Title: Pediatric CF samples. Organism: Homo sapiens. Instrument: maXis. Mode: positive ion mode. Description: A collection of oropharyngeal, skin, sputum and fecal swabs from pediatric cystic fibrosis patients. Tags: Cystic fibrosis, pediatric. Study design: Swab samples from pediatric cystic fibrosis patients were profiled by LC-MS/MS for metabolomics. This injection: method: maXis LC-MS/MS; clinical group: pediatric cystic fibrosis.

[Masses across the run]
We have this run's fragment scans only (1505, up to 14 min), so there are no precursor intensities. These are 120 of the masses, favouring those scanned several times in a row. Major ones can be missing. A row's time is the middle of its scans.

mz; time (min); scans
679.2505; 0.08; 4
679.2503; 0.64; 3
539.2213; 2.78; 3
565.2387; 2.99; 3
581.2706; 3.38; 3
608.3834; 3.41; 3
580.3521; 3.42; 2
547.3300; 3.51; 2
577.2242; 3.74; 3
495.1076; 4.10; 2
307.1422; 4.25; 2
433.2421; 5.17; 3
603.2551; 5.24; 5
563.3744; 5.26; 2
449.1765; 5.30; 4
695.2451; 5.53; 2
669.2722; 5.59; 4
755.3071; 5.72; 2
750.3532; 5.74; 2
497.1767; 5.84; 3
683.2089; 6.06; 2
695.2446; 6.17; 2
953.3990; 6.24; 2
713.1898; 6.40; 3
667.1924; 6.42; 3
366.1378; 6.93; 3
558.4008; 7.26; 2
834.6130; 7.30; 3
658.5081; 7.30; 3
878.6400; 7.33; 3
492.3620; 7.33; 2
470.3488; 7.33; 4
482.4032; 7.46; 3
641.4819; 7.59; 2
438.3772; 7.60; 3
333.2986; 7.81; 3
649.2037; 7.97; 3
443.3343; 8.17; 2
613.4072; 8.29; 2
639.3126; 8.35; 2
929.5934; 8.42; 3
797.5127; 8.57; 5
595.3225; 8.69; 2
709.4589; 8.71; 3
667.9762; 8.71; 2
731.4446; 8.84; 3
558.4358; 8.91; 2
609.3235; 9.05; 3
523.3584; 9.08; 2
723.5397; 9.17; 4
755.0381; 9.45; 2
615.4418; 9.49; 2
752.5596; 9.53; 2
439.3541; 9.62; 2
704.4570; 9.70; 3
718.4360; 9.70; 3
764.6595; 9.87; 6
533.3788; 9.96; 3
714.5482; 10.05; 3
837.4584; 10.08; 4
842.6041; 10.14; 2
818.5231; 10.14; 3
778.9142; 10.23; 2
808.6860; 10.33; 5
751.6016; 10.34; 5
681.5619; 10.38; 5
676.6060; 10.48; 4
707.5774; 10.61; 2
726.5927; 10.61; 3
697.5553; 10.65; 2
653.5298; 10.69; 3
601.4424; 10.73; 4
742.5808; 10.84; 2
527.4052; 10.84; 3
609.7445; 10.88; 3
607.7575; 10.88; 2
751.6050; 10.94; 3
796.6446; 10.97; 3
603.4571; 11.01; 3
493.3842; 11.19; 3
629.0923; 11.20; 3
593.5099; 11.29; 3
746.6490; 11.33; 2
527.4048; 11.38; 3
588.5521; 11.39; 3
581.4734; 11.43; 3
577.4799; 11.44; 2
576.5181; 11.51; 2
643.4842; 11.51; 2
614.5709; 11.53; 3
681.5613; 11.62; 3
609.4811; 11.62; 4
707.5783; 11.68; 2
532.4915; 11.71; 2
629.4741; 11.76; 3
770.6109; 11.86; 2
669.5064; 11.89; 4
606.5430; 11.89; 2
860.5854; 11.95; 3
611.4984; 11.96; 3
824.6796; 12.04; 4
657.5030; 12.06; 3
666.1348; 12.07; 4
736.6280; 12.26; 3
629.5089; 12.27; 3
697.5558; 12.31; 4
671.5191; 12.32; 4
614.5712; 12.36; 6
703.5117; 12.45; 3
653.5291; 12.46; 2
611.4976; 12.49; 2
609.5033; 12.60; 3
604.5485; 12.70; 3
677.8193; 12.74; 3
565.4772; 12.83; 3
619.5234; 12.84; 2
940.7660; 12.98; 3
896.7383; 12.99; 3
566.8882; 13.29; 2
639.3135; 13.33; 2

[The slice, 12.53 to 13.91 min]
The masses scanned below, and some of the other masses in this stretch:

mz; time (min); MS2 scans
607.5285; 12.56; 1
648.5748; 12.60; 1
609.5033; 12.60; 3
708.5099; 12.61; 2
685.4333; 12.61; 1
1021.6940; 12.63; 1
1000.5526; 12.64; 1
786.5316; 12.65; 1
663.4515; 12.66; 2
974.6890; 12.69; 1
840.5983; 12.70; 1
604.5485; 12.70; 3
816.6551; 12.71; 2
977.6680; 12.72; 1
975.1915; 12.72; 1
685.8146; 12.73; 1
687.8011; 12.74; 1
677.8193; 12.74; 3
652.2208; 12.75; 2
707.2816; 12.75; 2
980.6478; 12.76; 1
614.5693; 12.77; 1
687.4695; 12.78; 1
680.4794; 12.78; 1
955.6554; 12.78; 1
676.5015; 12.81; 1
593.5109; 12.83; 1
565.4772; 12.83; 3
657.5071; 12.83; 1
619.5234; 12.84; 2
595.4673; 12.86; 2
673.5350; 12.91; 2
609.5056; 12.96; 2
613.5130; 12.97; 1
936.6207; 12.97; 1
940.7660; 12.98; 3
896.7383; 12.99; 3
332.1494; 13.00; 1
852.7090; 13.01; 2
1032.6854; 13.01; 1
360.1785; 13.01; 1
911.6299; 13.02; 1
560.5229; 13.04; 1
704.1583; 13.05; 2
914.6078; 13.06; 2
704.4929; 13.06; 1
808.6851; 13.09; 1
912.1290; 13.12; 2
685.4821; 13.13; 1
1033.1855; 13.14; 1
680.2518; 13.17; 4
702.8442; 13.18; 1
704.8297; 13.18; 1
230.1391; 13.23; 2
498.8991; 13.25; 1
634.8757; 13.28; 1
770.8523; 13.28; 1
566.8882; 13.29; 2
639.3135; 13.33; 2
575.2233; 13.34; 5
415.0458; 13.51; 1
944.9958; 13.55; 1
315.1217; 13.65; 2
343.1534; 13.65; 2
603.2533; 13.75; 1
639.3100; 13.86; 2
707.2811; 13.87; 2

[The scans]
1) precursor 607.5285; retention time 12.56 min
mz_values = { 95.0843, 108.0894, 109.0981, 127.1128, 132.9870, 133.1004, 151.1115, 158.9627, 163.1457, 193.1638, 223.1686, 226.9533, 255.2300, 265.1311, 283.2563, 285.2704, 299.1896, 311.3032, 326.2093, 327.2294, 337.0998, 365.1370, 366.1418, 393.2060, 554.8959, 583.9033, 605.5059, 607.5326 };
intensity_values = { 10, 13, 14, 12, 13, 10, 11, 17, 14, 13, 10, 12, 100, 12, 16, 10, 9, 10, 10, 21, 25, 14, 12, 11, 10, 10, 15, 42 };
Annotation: Low-mass fragments fit 151.1115 C10H15O+, 133.1004 C10H13+. No formula scored well. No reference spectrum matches.

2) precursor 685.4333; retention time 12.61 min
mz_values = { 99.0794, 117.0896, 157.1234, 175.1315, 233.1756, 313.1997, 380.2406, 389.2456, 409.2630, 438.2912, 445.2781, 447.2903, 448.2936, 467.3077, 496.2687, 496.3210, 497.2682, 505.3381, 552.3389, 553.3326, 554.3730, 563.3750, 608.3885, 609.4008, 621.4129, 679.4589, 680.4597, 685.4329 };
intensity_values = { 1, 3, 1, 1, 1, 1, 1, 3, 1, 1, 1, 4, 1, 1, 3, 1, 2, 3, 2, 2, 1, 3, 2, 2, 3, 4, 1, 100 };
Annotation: Composition C42H63NaO4P+; not identified further. This ion alone may not settle the call.

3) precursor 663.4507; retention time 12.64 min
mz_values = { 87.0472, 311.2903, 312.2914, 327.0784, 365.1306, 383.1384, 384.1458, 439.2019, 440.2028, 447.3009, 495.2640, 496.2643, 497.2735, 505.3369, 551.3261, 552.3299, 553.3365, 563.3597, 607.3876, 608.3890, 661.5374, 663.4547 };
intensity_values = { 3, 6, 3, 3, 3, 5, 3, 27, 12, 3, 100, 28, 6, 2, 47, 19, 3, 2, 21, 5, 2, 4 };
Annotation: C42H63O4P, seen as [M+H]+. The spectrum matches Tris(2,4-di-tert-butylphenyl)phosphate, CC(C)(C)c1ccc(OP(=O)(Oc2ccc(C(C)(C)C)cc2C(C)(C)C)Oc2ccc(C(C)(C)C)cc2C(C)(C)C)c(C(C)(C)C)c1 (MSI level 2). (Organic phosphoric acids and derivatives).
Peak assignments:
663.4547 C42H64O4P+ precursor
607.3876 C38H56O4P+ loss of C4H8
551.3261 C34H48O4P+
495.2640 C30H40O4P+
439.2019 C26H32O4P+
383.1384 C22H24O4P+

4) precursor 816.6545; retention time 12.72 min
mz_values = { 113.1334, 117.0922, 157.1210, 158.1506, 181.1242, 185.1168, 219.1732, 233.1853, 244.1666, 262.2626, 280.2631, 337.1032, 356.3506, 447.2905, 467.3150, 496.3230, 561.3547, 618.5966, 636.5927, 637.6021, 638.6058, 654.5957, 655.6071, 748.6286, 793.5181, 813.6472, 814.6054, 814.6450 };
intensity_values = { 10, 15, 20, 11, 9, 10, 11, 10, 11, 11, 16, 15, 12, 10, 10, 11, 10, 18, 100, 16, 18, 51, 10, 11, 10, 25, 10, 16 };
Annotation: Best ion formula, uncertain: C46H90NO10+. Estimated probability 0.65.
Peak assignments:
748.6286 C42H86NO9+ loss of C4H4O
654.5957 C44H78O3+•
638.6058 C40H80NO4+
636.5927 C40H78NO4+
618.5966 C44H76N+
356.3506 C22H46NO2+
280.2631 C18H34NO+
219.1732 C15H23O+
185.1168 C10H17O3+
157.1210 C9H17O2+

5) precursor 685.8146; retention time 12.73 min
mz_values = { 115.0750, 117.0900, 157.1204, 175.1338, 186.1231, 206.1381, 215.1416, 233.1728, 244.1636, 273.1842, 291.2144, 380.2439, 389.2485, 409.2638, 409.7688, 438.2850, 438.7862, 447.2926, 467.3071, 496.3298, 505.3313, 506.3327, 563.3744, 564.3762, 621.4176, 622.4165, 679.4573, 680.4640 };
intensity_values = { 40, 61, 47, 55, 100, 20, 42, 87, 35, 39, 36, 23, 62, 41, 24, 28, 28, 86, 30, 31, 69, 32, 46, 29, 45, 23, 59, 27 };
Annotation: Low-mass fragments fit 115.0750 C6H11O2+. No formula scored well. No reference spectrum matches.

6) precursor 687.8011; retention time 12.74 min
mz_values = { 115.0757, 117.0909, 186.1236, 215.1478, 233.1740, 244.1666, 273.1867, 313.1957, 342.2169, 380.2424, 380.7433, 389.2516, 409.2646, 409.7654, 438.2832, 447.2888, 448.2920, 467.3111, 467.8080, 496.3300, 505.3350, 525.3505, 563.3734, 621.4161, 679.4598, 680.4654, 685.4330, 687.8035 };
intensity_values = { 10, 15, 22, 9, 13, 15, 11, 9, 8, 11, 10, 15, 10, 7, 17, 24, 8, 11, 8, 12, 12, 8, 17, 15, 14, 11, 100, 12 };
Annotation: Low-mass fragments fit 117.0909 C6H13O2+, 115.0757 C6H11O2+. No formula scored well. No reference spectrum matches.

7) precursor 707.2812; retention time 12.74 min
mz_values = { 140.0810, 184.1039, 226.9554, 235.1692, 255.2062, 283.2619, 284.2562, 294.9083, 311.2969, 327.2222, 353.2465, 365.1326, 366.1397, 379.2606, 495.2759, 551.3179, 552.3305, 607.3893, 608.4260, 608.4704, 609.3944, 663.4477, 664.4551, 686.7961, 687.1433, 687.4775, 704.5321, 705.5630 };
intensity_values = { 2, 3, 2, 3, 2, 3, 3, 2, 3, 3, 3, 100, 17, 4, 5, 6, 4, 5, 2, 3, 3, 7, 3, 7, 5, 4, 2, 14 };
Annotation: Best ion formula, uncertain: C40H44NaO10+. Estimated probability 0.60.
Peak assignments:
366.1397 C29H18+•
365.1326 C29H17+

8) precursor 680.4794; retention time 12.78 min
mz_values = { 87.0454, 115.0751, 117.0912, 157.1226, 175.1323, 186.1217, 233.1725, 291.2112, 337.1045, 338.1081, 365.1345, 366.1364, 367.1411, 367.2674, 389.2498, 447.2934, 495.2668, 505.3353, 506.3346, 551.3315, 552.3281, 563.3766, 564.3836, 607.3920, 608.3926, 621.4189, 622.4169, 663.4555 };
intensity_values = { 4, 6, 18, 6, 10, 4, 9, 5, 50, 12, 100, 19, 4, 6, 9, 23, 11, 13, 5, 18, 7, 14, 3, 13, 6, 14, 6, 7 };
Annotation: Best ion formula, uncertain: C42H67NO4P+. This scan alone may not settle the call.

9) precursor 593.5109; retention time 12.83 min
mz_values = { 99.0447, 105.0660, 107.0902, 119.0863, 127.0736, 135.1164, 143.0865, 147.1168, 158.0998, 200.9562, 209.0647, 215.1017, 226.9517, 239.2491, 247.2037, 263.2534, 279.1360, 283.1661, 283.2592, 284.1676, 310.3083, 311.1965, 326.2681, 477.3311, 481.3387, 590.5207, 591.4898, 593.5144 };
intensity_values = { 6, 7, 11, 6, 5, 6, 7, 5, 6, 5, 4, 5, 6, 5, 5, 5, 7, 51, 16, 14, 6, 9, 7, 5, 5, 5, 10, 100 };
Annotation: Low-mass fragments fit 147.1168 C11H15+, 135.1164 C10H15+. No formula scored well. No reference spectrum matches.

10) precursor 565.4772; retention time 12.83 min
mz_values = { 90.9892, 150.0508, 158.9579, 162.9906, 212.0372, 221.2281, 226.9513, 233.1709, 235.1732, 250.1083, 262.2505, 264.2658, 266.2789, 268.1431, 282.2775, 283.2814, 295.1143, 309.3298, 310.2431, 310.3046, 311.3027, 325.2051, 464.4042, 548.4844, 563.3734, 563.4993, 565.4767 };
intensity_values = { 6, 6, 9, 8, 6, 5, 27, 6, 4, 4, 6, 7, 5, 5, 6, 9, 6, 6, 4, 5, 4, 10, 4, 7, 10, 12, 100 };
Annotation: Best ion formula, uncertain: C33H66NaO5+. This ion alone may not settle the call.

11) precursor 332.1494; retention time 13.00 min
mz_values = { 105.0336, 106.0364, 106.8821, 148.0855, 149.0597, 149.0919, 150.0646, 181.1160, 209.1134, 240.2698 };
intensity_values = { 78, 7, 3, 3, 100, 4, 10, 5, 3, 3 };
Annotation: Best structure, with high confidence: Diethylene glycol dibenzoate, O=C(OCCOCCOC(=O)c1ccccc1)c1ccccc1 (C18H18O5, [M+NH4]+). Estimated probability 0.95. Likely class: Benzene and substituted derivatives.
Peak assignments:
149.0597 C9H9O2+
105.0336 C7H5O+ benzoyl
Structure candidates for C18H18O5 [M+NH4]+, most likely first:
Diethylene glycol dibenzoate, O=C(OCCOCCOC(=O)c1ccccc1)c1ccccc1 (95%)
none of these (5%)

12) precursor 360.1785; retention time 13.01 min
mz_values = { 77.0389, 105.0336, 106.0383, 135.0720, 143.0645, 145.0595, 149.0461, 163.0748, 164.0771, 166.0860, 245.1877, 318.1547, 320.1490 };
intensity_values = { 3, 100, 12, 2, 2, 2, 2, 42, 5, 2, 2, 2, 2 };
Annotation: Best ion formula, uncertain: C20H26NO5+. Estimated probability 0.63.
Peak assignments:
163.0748 C10H11O2+
105.0336 C7H5O+
Structure candidates for C20H22O5 [M+NH4]+, most likely first:
Di(propylene glycol) dibenzoate, CC(COCC(C)OC(=O)c1ccccc1)OC(=O)c1ccccc1 (29%)
2-(2-benzoyloxypropoxy)propyl benzoate, CC(COC(=O)c1ccccc1)OCC(C)OC(=O)c1ccccc1 (19%)
2-(1-benzoyloxypropan-2-yloxy)propyl benzoate, CC(COC(=O)c1ccccc1)OC(C)COC(=O)c1ccccc1 (6%)
3-(3-benzoyloxypropoxy)propyl benzoate, O=C(OCCCOCCCOC(=O)c1ccccc1)c1ccccc1 (4%)
none of these (42%)

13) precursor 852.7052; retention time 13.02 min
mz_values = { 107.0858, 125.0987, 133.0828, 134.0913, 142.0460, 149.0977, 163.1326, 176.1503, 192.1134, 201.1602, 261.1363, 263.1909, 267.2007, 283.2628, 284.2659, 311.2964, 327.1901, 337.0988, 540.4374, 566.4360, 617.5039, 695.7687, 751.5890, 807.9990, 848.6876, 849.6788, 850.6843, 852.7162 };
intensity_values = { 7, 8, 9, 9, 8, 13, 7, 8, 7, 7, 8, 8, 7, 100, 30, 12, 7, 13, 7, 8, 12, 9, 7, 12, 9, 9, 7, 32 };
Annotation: Best ion formula, uncertain: C54H94NO6+.
Peak assignments:
283.2628 C18H35O2+
163.1326 C8H19O3+
107.0858 C8H11+

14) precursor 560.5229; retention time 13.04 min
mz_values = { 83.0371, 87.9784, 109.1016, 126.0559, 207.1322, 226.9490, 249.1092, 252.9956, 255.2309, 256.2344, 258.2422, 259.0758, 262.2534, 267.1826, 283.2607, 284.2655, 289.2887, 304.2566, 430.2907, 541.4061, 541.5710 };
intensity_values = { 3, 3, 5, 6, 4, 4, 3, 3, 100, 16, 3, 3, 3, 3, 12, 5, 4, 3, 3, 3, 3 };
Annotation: Ion C33H70NO5+, likely [M+NH4]+ of C33H66O5; structure open. This scan alone may not settle the call. Estimated probability 0.86.
Peak assignments:
255.2309 C16H31O2+
109.1016 C8H13+

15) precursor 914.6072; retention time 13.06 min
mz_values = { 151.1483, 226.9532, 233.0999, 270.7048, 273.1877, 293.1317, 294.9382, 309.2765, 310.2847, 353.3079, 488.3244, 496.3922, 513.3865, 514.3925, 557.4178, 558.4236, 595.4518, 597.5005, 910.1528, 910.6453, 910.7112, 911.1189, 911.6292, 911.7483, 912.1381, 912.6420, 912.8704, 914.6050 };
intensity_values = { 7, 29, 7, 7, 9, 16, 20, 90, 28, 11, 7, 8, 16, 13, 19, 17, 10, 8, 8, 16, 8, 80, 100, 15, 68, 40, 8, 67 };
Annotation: Low-mass fragments fit 151.1483 C11H19+. No formula scored well. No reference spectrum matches.

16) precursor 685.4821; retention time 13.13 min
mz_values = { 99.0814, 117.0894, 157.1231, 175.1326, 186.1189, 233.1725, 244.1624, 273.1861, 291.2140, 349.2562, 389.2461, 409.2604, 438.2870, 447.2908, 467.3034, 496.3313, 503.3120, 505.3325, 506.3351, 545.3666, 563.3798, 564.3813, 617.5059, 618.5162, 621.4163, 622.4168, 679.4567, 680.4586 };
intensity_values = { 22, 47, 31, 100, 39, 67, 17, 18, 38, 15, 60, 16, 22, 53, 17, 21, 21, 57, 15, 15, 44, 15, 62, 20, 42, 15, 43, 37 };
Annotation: Best ion formula, uncertain: C38H70O8P+. This ion alone may not settle the call.

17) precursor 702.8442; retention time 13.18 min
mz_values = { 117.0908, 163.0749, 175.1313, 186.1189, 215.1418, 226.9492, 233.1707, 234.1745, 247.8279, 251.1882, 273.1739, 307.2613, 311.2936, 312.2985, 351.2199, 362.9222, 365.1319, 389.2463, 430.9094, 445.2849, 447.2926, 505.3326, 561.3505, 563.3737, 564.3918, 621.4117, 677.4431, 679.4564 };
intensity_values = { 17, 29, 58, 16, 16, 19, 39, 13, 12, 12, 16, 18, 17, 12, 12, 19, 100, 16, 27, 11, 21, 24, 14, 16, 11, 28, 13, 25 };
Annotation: Low-mass fragments fit 117.0908 C6H13O2+. No formula scored well. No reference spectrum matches.

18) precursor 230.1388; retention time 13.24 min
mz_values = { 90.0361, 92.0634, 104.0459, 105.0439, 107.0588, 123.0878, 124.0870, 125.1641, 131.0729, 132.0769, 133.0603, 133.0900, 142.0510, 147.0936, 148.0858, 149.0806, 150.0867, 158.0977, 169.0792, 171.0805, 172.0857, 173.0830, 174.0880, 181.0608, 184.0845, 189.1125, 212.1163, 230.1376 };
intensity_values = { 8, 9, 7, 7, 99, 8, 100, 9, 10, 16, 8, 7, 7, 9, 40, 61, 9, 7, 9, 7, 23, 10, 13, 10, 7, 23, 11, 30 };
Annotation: Composition C12H16N5+; not identified further. This scan alone may not settle the call.

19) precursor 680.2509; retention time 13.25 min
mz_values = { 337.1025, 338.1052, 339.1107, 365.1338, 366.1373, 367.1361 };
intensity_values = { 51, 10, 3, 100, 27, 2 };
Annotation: Formula candidates: C30H43NNaO15+ 0.21. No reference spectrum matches.

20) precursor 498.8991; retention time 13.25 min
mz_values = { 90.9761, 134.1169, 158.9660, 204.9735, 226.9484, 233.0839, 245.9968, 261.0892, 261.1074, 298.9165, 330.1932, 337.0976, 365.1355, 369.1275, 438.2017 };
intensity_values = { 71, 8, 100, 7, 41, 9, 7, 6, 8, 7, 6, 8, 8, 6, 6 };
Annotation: Reads as salt cluster ion. Estimated probability 0.80.

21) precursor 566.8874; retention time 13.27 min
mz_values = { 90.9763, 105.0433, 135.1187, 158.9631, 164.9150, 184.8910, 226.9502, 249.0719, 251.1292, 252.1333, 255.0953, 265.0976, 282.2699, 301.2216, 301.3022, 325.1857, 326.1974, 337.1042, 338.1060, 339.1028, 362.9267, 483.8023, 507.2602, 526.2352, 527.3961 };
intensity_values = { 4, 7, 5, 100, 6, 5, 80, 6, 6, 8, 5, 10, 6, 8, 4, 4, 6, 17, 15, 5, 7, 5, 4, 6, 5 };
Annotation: Reads as salt cluster ion. This scan alone may not settle the call. Estimated probability 0.75.

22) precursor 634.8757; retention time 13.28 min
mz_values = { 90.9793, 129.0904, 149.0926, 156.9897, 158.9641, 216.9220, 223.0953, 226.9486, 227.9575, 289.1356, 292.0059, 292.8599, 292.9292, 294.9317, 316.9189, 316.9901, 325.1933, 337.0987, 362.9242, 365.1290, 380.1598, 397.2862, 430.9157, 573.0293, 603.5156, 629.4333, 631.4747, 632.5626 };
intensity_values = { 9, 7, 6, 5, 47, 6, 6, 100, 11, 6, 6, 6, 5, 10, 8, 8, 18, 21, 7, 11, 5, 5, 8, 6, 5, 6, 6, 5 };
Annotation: Reads as salt cluster ion. This scan alone may not settle the call. Estimated probability 0.78.

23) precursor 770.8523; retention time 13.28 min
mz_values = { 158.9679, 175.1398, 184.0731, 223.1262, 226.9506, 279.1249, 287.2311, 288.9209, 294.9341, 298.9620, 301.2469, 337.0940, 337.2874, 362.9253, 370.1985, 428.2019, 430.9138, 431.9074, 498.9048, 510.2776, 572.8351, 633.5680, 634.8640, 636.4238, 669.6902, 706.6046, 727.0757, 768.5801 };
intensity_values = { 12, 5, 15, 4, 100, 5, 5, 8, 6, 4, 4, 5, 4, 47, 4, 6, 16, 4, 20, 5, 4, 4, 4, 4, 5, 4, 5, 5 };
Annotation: Reads as salt cluster ion. This scan alone may not settle the call. Estimated probability 0.86.

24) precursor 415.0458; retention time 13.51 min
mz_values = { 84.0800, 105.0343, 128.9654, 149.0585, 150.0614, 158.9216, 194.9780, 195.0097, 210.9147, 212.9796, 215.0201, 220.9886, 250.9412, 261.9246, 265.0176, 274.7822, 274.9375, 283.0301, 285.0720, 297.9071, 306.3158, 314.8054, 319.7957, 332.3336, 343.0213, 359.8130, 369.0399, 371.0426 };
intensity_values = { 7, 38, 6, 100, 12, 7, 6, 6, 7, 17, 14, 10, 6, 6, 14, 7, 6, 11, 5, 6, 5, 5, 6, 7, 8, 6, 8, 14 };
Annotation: [M+H]+ of C15H15ClN4O6S; best candidate, uncertain: CCOC(=O)c1ccccc1S(=O)(=O)NC(=O)Nc1nc(Cl)cc(OC)n1. This scan alone may not settle the call. Estimated probability 0.52.
Peak assignments:
369.0399 C14H14ClN4O4S+ loss of CH2O2
343.0213 C15H8ClN4O4+
283.0301 C12H12ClN2O2S+
250.9412 C7H4ClO6S+
194.9780 C8H4ClN2S+
84.0800 C5H10N+
Structure candidates for C15H15ClN4O6S [M+H]+, most likely first:
CCOC(=O)c1ccccc1S(=O)(=O)NC(=O)Nc1nc(Cl)cc(OC)n1 (52%)
none of these (48%)

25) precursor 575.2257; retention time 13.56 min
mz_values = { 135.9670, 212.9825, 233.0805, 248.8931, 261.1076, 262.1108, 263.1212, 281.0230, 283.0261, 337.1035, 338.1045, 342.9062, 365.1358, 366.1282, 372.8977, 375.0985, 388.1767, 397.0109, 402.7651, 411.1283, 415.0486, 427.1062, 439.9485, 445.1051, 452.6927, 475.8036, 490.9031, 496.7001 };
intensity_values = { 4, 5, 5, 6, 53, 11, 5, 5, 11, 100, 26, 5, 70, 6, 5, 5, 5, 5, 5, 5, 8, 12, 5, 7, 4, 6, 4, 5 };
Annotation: Ion C31H36NaO9+, likely [M+Na]+ of C31H36O9; structure open. This scan alone may not settle the call. Estimated probability 0.74.
Peak assignments:
337.1035 C18H18NaO5+
261.1076 C13H18NaO4+
233.0805 C13H13O4+

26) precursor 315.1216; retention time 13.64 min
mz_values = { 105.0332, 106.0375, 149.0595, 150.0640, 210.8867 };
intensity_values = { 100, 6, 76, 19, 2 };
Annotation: [M+H]+ of C18H18O5; best candidate, uncertain: Diethylene glycol dibenzoate, O=C(OCCOCCOC(=O)c1ccccc1)c1ccccc1. Estimated probability 0.68. Likely class: Benzene and substituted derivatives. This scan alone may not settle the call.
Peak assignments:
149.0595 C9H9O2+
105.0332 C7H5O+
Structure candidates for C18H18O5 [M+H]+, most likely first:
Diethylene glycol dibenzoate, O=C(OCCOCCOC(=O)c1ccccc1)c1ccccc1 (68%)
none of these (32%)

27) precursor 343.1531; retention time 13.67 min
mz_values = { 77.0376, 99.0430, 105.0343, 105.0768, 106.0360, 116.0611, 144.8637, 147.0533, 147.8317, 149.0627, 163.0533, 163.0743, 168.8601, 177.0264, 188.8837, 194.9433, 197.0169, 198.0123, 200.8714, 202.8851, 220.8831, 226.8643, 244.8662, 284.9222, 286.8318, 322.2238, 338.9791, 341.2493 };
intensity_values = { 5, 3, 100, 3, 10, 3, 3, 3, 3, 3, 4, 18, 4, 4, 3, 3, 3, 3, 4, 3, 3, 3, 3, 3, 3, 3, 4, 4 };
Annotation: Composition C20H23O5+; not identified further.

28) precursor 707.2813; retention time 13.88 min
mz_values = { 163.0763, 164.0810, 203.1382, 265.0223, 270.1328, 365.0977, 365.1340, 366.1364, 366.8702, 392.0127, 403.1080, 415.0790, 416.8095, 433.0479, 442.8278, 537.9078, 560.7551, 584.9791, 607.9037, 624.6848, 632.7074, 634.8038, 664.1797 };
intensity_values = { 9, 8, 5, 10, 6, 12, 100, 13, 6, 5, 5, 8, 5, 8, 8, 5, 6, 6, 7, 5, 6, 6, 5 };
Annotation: Best ion formula, uncertain: C40H44NaO10+. This ion alone may not settle the call. Estimated probability 0.73.
Peak assignments:
365.1340 C20H22NaO5+
365.0977 C19H18NaO6+

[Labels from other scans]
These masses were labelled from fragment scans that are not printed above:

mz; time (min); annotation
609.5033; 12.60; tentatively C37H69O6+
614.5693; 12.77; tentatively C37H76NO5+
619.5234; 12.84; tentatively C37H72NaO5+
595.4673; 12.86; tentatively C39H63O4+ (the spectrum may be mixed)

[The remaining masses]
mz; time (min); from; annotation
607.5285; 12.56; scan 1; unknown
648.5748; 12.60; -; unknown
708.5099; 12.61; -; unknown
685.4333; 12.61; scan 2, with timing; probably [M+Na]+ of the molecule that gives 663.4515 (putatively Tris(2,4-di-tert-butylphenyl)phosphate), usually a lab contaminant
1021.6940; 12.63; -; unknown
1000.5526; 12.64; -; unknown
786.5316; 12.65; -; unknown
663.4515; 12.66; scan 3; putatively Tris(2,4-di-tert-butylphenyl)phosphate, C42H63O4P [M+H]+, usually a lab contaminant
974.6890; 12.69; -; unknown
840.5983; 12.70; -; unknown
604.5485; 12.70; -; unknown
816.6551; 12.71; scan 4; tentatively C46H90NO10+
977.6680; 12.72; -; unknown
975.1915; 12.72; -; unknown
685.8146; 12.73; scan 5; unknown
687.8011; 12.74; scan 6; unknown
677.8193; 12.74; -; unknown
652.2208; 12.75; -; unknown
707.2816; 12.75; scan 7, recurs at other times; tentatively C40H44NaO10+ (perhaps background, or a peak's tail)
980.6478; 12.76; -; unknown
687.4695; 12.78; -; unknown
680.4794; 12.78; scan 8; tentatively C42H67NO4P+
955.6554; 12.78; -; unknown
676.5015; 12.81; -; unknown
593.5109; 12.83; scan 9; unknown
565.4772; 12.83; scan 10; tentatively C33H66NaO5+
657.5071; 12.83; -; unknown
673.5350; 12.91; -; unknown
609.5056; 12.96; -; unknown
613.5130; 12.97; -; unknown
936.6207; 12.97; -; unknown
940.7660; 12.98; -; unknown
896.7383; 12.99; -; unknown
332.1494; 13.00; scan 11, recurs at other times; Diethylene glycol dibenzoate, C18H18O5 [M+NH4]+, usually a lab contaminant (perhaps background, or a peak's tail)
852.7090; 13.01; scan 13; tentatively C54H94NO6+
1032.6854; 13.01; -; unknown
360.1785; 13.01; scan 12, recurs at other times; tentatively C20H26NO5+ (perhaps background, or a peak's tail)
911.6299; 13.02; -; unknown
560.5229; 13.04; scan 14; probably C33H66O5 [M+NH4]+
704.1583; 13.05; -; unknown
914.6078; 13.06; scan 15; unknown
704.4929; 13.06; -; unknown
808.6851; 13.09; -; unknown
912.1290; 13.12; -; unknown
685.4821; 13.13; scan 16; tentatively C38H70O8P+
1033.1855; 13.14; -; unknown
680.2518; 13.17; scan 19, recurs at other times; unknown (perhaps background, or a peak's tail)
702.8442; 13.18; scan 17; unknown
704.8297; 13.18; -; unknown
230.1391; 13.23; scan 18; probably C12H16N5+
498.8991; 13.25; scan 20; probably a salt cluster ion
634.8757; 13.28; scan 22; probably a salt cluster ion
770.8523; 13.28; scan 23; probably a salt cluster ion
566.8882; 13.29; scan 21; probably a salt cluster ion
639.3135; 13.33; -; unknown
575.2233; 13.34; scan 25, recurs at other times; probably C31H36O9 [M+Na]+ (perhaps background, or a peak's tail)
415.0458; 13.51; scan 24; tentatively CCOC(=O)c1ccccc1S(=O)(=O)NC(=O)Nc1nc(Cl)cc(OC)n1, C15H15ClN4O6S [M+H]+
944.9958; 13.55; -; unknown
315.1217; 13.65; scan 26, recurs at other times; tentatively Diethylene glycol dibenzoate, C18H18O5 [M+H]+, usually a lab contaminant (perhaps background, or a peak's tail)
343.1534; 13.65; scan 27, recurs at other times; probably C20H23O5+ (perhaps background, or a peak's tail)
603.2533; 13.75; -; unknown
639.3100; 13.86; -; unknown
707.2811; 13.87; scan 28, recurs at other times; tentatively C40H44NaO10+ (perhaps background, or a peak's tail)

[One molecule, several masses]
- At 12.66 min, 2 masses probably come from one molecule, putatively Tris(2,4-di-tert-butylphenyl)phosphate (C42H63O4P), usually a lab contaminant: 663.4515 [M+H]+ and 685.4333 [M+Na]+.